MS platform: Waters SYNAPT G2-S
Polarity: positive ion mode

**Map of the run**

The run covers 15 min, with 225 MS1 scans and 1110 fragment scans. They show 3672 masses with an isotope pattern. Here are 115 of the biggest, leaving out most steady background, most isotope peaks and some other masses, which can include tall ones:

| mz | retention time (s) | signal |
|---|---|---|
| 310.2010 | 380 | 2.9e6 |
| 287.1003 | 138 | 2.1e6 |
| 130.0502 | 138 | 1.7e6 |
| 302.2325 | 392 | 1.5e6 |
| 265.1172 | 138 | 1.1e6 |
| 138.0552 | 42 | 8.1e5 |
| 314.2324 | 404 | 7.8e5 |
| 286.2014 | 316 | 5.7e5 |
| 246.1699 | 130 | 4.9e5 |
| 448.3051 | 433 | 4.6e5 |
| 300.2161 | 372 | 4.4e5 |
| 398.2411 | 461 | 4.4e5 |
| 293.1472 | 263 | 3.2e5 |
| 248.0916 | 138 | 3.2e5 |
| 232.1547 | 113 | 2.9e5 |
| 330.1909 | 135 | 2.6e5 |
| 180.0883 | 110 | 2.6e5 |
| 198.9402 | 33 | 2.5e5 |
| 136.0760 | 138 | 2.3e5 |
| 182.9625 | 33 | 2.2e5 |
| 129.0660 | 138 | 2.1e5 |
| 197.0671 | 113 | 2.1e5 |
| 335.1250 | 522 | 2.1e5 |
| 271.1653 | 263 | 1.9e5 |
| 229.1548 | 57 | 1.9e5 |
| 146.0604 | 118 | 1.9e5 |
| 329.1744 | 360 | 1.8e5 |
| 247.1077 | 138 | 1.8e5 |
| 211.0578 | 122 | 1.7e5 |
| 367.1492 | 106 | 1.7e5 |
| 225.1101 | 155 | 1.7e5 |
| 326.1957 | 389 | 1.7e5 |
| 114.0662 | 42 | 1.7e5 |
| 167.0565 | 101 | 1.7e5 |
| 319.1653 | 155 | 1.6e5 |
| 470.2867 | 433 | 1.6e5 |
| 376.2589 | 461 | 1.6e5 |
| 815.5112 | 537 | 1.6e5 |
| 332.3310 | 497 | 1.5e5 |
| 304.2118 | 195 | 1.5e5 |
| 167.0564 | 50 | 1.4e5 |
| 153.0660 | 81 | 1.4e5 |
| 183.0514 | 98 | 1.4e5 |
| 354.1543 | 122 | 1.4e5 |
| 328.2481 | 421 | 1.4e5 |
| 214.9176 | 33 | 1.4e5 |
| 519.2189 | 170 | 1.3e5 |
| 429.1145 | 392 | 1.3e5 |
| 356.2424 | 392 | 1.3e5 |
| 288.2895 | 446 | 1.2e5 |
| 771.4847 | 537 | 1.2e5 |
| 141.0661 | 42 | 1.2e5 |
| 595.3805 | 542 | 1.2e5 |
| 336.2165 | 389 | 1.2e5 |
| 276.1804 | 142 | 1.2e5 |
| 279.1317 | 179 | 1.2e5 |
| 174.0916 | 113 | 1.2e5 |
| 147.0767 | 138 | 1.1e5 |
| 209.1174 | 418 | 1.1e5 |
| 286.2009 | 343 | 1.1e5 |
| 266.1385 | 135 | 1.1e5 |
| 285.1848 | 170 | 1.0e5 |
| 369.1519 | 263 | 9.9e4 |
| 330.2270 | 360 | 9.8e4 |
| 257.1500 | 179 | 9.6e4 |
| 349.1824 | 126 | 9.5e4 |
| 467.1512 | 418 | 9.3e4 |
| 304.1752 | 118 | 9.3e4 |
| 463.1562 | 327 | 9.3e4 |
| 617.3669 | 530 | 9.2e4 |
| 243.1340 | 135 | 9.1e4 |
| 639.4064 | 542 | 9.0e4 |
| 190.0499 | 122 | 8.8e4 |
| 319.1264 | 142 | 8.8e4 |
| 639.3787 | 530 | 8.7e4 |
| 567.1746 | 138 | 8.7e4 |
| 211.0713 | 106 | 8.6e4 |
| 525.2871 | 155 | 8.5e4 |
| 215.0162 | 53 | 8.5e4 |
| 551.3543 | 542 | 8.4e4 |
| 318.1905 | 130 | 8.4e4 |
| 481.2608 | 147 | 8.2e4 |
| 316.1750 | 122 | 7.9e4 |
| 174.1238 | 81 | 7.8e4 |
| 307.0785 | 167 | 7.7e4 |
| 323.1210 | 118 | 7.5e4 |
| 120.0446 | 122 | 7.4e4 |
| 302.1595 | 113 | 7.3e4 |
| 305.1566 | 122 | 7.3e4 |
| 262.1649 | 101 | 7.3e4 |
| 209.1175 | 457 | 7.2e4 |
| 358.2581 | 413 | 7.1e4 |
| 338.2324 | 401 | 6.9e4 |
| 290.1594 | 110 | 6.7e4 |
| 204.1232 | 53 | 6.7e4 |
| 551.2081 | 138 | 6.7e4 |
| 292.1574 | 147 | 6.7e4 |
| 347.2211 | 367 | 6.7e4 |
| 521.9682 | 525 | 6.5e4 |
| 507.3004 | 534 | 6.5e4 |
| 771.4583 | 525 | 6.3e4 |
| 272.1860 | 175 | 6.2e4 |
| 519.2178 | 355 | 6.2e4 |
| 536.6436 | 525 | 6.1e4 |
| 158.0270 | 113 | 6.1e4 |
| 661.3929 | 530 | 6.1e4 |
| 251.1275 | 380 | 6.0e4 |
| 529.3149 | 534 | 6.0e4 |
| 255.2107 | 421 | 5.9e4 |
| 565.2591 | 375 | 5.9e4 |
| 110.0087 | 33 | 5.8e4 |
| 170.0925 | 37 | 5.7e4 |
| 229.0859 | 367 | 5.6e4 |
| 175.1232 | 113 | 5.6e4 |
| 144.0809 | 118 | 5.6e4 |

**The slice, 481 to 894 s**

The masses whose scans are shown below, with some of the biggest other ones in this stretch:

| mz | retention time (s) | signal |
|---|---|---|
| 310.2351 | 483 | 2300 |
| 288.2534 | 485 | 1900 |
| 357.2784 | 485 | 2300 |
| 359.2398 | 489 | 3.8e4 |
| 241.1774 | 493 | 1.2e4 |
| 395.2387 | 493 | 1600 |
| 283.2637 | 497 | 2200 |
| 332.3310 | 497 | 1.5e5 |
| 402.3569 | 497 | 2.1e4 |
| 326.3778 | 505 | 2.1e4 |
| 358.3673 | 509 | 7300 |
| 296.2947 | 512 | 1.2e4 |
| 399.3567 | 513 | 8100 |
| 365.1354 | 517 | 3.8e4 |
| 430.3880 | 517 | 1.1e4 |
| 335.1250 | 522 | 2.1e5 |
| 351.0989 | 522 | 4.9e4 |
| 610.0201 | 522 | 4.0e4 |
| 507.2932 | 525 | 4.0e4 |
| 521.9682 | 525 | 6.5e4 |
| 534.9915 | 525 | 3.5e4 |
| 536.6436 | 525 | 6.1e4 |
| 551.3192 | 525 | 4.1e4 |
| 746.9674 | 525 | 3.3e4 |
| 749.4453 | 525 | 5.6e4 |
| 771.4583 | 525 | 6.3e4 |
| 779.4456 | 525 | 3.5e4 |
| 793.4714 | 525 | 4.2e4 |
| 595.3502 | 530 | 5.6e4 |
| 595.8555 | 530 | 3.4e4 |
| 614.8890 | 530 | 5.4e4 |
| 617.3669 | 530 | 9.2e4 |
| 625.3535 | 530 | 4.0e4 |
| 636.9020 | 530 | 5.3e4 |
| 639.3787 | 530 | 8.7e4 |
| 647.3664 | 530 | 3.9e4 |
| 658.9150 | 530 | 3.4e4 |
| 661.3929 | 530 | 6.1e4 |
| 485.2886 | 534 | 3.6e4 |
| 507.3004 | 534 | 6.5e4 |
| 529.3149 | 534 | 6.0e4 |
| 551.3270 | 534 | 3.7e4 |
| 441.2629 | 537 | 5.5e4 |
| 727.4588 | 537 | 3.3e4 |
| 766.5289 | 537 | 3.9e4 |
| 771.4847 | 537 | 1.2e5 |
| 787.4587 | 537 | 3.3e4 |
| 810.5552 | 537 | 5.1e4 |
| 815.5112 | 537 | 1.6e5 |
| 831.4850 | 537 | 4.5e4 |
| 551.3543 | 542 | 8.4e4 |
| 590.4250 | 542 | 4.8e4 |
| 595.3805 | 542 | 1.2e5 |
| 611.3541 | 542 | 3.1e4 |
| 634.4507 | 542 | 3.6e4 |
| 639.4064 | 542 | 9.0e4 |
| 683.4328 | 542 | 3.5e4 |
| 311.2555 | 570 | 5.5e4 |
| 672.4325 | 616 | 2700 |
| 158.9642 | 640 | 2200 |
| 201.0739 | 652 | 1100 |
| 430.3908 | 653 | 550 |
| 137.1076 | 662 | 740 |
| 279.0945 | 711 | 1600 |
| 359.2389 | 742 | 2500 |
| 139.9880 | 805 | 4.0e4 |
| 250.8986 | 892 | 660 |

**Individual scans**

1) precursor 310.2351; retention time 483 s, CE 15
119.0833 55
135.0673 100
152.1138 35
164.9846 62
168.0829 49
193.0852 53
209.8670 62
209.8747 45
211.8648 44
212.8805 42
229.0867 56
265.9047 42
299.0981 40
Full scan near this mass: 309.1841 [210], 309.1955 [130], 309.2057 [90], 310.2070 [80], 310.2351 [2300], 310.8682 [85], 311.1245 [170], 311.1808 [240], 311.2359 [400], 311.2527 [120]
Best ion formula, uncertain: C16H33NNaO3+. Another ion of the same compound would help confirm this. Much of the strong signal is not assigned to this ion.

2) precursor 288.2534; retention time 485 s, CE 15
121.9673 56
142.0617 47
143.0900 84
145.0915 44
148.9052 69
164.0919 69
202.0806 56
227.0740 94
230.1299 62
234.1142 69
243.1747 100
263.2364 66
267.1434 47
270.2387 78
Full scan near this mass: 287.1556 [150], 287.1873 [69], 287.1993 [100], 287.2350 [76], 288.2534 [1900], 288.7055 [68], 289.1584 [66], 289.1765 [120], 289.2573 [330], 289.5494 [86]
Ion formula C16H34NO3+; adduct and structure open. This scan alone may not settle the call. Much of the strong signal is not assigned to this ion.

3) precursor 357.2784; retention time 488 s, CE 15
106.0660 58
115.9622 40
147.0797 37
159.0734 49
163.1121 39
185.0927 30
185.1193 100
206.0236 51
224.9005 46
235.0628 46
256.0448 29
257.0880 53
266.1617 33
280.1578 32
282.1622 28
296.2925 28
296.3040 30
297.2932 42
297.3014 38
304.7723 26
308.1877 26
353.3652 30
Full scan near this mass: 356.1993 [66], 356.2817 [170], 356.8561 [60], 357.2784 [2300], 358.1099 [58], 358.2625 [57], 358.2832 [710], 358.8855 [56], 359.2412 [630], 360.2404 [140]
Best ion formula, uncertain: C24H37O2+. This scan alone may not settle the call. Much of the strong signal is not assigned to this ion.

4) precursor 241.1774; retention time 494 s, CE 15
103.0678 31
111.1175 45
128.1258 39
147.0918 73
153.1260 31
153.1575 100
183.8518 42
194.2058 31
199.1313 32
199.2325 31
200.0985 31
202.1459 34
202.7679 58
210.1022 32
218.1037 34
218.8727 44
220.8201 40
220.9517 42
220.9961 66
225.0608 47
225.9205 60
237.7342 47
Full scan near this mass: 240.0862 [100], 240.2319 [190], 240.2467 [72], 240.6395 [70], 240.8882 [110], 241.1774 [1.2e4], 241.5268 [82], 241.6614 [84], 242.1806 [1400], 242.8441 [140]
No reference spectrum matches. Formula: undetermined. Losses from the precursor: C3H6 to 199.1313.

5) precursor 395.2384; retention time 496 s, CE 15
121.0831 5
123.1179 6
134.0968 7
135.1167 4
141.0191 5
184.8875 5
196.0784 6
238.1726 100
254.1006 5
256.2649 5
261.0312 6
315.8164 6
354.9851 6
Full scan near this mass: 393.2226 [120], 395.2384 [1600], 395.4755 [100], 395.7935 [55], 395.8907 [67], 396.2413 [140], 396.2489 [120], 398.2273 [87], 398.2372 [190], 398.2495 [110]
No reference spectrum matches. Formula: undetermined. By mass alone: 134.0968 C9H12N+, 123.1179 C9H15+.

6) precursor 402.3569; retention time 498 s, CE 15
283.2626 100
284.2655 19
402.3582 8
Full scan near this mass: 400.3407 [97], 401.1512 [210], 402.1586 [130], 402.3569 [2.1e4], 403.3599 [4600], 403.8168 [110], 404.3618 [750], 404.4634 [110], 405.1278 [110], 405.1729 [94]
[M]+ of C23H48NO4; probably 2-hexadecanoyloxyethyl-bis(2-hydroxyethyl)-methylazanium, CCCCCCCCCCCCCCCC(=O)OCC[N+](C)(CCO)CCO or a near isomer. (p = 0.70).
Peak assignments:
- 283.2626: C18H35O2+
- 402.3582: C23H48NO4+ precursor

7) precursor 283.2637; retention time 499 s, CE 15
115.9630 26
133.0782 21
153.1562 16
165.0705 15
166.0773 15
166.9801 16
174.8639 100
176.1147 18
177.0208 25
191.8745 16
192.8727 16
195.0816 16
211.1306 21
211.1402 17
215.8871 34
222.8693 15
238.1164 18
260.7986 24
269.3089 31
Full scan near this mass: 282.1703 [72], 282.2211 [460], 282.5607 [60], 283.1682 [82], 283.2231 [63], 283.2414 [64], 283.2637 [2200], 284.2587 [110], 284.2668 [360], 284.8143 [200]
Ion formula C18H35O2+; adduct and structure open. Possibly formed in the source. Much of the strong signal is not assigned to this ion.

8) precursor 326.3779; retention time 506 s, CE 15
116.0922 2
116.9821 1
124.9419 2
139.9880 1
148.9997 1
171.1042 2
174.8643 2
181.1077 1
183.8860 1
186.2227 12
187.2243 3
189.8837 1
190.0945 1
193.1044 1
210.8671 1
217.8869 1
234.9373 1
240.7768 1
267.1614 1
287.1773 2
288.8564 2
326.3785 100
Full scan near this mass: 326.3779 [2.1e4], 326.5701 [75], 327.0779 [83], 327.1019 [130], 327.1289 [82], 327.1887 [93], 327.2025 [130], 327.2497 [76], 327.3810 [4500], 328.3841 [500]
[M]+ of C22H48N; a weak lead is Didecyl-dimethylammonium, CCCCCCCCCC[N+](C)(C)CCCCCCCCCC or something close to it.

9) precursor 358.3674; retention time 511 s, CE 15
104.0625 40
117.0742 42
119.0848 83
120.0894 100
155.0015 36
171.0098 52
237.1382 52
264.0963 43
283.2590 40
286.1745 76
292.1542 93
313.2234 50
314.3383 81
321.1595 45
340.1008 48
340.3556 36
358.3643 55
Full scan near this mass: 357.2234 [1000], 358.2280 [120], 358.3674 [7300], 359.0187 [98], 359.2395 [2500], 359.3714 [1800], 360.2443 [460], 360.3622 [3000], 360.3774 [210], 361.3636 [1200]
Best ion formula, uncertain: C22H48NO2+. This scan alone may not settle the call. Much of the strong signal is not assigned to this ion.

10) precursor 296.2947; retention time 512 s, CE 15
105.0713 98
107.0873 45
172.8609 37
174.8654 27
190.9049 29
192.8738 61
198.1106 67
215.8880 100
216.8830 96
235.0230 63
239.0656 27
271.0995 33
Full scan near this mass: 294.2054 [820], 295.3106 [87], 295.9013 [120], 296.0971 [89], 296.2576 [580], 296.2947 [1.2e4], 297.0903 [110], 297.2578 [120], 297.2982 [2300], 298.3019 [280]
Ion formula C19H38NO+; adduct and structure open. Possibly formed in the source. Much of the strong signal is not assigned to this ion.

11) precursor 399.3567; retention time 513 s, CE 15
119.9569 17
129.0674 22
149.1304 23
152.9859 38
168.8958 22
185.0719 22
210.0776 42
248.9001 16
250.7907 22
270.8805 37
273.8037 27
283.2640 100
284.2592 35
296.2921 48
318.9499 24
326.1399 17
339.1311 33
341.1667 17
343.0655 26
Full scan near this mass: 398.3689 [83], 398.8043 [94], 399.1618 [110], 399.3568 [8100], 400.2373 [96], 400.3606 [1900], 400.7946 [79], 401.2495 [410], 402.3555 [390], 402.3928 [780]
Ion formula C23H47N2O3+; adduct and structure open. This scan alone may not settle the call.

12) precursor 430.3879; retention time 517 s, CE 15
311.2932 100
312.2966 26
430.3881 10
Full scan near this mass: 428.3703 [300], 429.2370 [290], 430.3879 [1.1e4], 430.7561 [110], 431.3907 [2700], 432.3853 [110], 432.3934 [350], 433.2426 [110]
Best ion formula, uncertain: C25H52NO4+. This scan alone may not settle the call. (p = 0.70).
Peak assignments:
- 311.2932: C20H39O2+
- 430.3881: C25H52NO4+ precursor

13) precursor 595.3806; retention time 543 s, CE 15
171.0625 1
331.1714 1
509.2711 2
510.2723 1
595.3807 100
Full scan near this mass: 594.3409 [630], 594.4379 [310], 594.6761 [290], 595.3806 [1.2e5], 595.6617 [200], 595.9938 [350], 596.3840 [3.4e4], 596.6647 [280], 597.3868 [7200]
Best ion formula, uncertain: C31H56NaO9+. Another ion of the same compound would help confirm this. (p = 0.72).
Peak assignments:
- 171.0625: C6H12NaO4+
- 331.1714: C14H28NaO7+
- 509.2711: C25H42NaO9+ (C6H14 lost)
- 595.3807: C31H56NaO9+ precursor

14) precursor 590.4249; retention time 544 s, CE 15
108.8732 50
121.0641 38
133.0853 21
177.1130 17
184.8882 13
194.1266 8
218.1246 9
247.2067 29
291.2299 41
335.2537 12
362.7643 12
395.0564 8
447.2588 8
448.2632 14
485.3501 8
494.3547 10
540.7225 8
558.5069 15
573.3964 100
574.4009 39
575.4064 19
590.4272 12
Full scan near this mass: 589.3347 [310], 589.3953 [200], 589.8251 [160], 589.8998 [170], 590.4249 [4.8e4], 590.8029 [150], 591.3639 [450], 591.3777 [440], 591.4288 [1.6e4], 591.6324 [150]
Comes out with scan 13, and the two masses fit one molecule, C31H56O9, as [M+Na]+ there and [M+NH4]+ here. The ion is then C31H60NO9+.
Candidates for C31H56O9 [M+NH4]+, with the chance of each:
- CCCCCCCCCc1ccc(OCCOCCOCCOCCOCCOCCOCCOCCO)cc1, p=0.48
- none of these, p=0.52
Peak assignments:
- 121.0641: C8H9O+
- 247.2067: C17H27O+
- 291.2299: C19H31O2+
- 447.2588: C22H39O9+
- 485.3501: C27H49O7+
- 573.3964: C31H57O9+ (NH3 lost)
- 590.4272: C31H60NO9+ precursor

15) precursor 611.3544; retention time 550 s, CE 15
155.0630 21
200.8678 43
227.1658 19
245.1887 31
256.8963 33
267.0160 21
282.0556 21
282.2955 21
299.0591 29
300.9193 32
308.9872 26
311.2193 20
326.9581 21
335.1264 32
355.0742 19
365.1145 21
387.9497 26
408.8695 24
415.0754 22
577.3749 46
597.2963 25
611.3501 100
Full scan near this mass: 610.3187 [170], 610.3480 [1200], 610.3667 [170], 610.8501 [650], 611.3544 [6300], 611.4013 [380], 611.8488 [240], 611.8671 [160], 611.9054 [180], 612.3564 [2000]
Elutes with scan 14, and the two masses fit one molecule, C31H56O9, as [M+NH4]+ there and [M+K]+ here. So this ion is probably C31H56KO9+.

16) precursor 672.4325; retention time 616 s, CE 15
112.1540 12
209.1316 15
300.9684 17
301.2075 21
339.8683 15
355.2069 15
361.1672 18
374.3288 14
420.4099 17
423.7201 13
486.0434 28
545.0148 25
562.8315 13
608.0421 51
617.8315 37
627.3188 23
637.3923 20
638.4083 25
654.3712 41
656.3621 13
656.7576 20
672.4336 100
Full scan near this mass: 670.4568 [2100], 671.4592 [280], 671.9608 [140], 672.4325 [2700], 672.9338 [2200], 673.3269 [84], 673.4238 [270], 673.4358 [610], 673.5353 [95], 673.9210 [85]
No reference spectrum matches. Formula: undetermined. Losses from the precursor: H2O + NH3 to 637.3923. The spectrum may be mixed.

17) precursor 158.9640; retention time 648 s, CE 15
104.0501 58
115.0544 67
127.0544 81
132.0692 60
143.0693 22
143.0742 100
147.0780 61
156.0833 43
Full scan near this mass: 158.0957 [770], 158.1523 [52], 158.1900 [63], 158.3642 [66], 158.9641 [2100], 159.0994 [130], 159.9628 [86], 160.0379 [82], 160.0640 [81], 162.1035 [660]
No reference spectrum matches. Formula: undetermined.

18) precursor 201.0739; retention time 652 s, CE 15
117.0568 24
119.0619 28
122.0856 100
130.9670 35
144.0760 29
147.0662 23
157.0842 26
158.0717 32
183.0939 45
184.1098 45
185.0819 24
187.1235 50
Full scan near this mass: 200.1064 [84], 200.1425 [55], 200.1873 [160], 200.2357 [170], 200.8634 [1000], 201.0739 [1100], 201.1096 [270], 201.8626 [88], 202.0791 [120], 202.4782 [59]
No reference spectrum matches. Formula: undetermined. By mass alone: 144.0760 C5H10N3O2+. The spectrum may be mixed.

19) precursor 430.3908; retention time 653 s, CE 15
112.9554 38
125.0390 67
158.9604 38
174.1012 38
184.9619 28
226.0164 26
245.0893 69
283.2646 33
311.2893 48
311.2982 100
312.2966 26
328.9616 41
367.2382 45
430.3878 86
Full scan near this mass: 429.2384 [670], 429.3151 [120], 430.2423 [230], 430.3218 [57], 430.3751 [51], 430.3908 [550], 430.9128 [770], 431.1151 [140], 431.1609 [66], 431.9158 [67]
Best ion formula, uncertain: C25H52NO4+. The call may need more than this one scan. Much of the strong signal is not assigned to this ion. The spectrum may be mixed.

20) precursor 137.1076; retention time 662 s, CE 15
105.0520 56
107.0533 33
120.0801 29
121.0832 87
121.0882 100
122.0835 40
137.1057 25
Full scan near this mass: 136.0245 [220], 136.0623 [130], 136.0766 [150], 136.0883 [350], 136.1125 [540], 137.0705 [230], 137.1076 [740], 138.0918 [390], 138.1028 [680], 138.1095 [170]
Ion formula C8H13N2+; adduct and structure open. The spectrum may be mixed.

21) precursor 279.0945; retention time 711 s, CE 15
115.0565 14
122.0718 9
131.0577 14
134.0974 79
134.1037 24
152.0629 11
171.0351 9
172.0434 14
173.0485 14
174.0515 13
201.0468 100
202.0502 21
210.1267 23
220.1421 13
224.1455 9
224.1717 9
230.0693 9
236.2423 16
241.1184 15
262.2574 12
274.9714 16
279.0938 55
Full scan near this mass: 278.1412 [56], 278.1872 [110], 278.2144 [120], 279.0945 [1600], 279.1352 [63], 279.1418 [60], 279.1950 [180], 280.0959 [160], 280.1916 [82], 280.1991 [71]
Tentatively Triphenylphosphine oxide, O=P(c1ccccc1)(c1ccccc1)c1ccccc1 (C18H15OP, [M+H]+). Much of the strong signal is not assigned to this ion.

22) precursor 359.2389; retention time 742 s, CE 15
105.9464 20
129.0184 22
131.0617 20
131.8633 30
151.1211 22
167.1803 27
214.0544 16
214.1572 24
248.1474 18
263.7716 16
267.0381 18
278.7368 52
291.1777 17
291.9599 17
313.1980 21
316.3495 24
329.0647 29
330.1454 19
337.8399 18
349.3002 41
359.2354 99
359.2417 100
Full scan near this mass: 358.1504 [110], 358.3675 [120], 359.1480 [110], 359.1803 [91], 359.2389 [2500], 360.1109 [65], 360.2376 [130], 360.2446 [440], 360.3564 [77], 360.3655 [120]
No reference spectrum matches. Formula: undetermined. Losses from the precursor: C2H6O to 313.1980, C5H8 to 291.1777. By mass alone: 167.1803 C12H23+.

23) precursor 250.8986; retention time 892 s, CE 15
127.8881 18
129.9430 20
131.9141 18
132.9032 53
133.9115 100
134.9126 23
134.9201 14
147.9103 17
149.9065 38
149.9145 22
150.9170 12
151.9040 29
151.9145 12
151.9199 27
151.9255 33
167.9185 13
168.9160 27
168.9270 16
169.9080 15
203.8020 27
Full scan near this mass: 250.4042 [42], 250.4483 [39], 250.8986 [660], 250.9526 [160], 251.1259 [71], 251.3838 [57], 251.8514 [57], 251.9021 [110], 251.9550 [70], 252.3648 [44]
Likely inorganic or metal-containing ion. This scan alone may not settle the call. (p = 0.78) The spectrum may be mixed.

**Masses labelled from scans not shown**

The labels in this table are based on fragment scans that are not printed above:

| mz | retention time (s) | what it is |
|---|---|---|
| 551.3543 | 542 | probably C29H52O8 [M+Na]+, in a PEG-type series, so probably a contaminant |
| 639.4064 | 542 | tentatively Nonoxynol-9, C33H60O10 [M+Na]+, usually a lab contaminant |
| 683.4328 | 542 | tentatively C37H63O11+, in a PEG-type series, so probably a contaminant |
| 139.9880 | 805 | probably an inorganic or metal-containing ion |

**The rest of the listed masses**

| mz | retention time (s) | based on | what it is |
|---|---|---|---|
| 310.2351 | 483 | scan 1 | tentatively C16H33NNaO3+ (the spectrum may be mixed) |
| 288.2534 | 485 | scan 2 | probably C16H34NO3+ (the spectrum may be mixed) |
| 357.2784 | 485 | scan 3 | tentatively C24H37O2+ (the spectrum may be mixed) |
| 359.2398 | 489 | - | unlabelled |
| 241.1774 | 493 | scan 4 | unlabelled |
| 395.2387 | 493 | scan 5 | unlabelled |
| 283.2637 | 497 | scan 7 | probably C18H35O2+ (the spectrum may be mixed) |
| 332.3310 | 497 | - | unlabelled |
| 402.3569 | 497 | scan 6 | likely 2-hexadecanoyloxyethyl-bis(2-hydroxyethyl)-methylazanium or an isomer, C23H48NO4 [M]+, usually a lab contaminant |
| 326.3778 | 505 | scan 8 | tentatively Didecyl-dimethylammonium or an isomer, C22H48N [M]+, usually a lab contaminant |
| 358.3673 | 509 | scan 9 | tentatively C22H48NO2+ (the spectrum may be mixed) |
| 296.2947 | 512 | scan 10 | probably C19H38NO+ (the spectrum may be mixed) |
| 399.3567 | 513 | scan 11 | probably C23H47N2O3+ |
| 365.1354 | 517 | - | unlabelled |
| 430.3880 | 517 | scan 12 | tentatively C25H52NO4+ |
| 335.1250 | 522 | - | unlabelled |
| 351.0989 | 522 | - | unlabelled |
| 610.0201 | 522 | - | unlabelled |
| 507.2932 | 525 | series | likely a PEG-type polymer or detergent, in a series 44.026 Da apart in neutral mass |
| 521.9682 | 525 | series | likely a PEG-type polymer or detergent, in a series 44.026 Da apart in neutral mass |
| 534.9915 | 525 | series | likely a PEG-type polymer or detergent, in a series 44.026 Da apart in neutral mass |
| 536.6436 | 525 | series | likely a PEG-type polymer or detergent, in a series 44.026 Da apart in neutral mass |
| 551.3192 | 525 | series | likely a PEG-type polymer or detergent, in a series 44.026 Da apart in neutral mass |
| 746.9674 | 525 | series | likely a PEG-type polymer or detergent, in a series 44.026 Da apart in neutral mass |
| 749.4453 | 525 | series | likely a PEG-type polymer or detergent, in a series 44.026 Da apart in neutral mass |
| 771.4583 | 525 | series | likely a PEG-type polymer or detergent, in a series 44.026 Da apart in neutral mass |
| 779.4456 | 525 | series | likely a PEG-type polymer or detergent, in a series 44.026 Da apart in neutral mass |
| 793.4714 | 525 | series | likely a PEG-type polymer or detergent, in a series 44.026 Da apart in neutral mass |
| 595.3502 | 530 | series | likely a PEG-type polymer or detergent, in a series 44.026 Da apart in neutral mass |
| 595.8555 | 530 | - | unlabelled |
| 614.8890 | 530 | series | likely a PEG-type polymer or detergent, in a series 44.026 Da apart in neutral mass |
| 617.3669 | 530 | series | likely a PEG-type polymer or detergent, in a series 44.026 Da apart in neutral mass |
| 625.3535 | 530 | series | likely a PEG-type polymer or detergent, in a series 44.026 Da apart in neutral mass |
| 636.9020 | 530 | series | likely a PEG-type polymer or detergent, in a series 44.026 Da apart in neutral mass |
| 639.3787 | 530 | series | likely a PEG-type polymer or detergent, in a series 44.026 Da apart in neutral mass |
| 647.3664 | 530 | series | likely a PEG-type polymer or detergent, in a series 44.026 Da apart in neutral mass |
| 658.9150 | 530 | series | likely a PEG-type polymer or detergent, in a series 44.026 Da apart in neutral mass |
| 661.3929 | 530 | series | likely a PEG-type polymer or detergent, in a series 44.026 Da apart in neutral mass |
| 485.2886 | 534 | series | likely a PEG-type polymer or detergent, in a series 44.026 Da apart in neutral mass |
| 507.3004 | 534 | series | likely a PEG-type polymer or detergent, in a series 44.026 Da apart in neutral mass |
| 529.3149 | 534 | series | likely a PEG-type polymer or detergent, in a series 44.026 Da apart in neutral mass |
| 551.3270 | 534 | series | likely a PEG-type polymer or detergent, in a series 44.026 Da apart in neutral mass |
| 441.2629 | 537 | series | likely a PEG-type polymer or detergent, in a series 44.026 Da apart in neutral mass |
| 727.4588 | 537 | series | likely a PEG-type polymer or detergent, in a series 44.026 Da apart in neutral mass |
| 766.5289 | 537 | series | likely a PEG-type polymer or detergent, in a series 44.026 Da apart in neutral mass |
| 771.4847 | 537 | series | likely a PEG-type polymer or detergent, in a series 44.026 Da apart in neutral mass |
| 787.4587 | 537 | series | likely a PEG-type polymer or detergent, in a series 44.026 Da apart in neutral mass |
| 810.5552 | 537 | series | likely a PEG-type polymer or detergent, in a series 44.026 Da apart in neutral mass |
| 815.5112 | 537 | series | likely a PEG-type polymer or detergent, in a series 44.026 Da apart in neutral mass |
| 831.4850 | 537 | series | likely a PEG-type polymer or detergent, in a series 44.026 Da apart in neutral mass |
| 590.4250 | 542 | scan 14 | probably C31H56O9 [M+NH4]+, in a PEG-type series, so probably a contaminant |
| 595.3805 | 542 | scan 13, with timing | probably [M+Na]+ of the molecule that gives 590.4250 (C31H56O9), in a PEG-type series, so probably a contaminant |
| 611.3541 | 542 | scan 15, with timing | probably [M+K]+ of the molecule that gives 590.4250 (C31H56O9), in a PEG-type series, so probably a contaminant |
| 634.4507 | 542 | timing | probably [M+NH4]+ of the molecule that gives 639.4064 (tentatively Nonoxynol-9), usually a lab contaminant |
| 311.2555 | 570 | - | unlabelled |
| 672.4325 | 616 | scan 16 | unlabelled |
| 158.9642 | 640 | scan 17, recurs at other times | unlabelled (perhaps background, or a peak's tail) |
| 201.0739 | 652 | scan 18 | unlabelled |
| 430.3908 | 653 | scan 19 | tentatively C25H52NO4+ (the spectrum may be mixed) |
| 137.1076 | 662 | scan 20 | probably C8H13N2+ (the spectrum may be mixed) |
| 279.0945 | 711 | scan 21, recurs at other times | tentatively Triphenylphosphine oxide, C18H15OP [M+H]+ (the spectrum may be mixed), usually a lab contaminant (perhaps background, or a peak's tail) |
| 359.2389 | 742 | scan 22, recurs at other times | unlabelled (perhaps background, or a peak's tail) |
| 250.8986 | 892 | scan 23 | probably an inorganic or metal-containing ion |

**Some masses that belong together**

- At 542 s, 2 masses probably come from one molecule, tentatively Nonoxynol-9 (C33H60O10), usually a lab contaminant: 639.4064 [M+Na]+ and 634.4507 [M+NH4]+.
- At 542 s, 3 masses probably come from one molecule, C31H56O9, in a PEG-type series, so probably a contaminant: 590.4250 [M+NH4]+, 595.3805 [M+Na]+ and 611.3541 [M+K]+.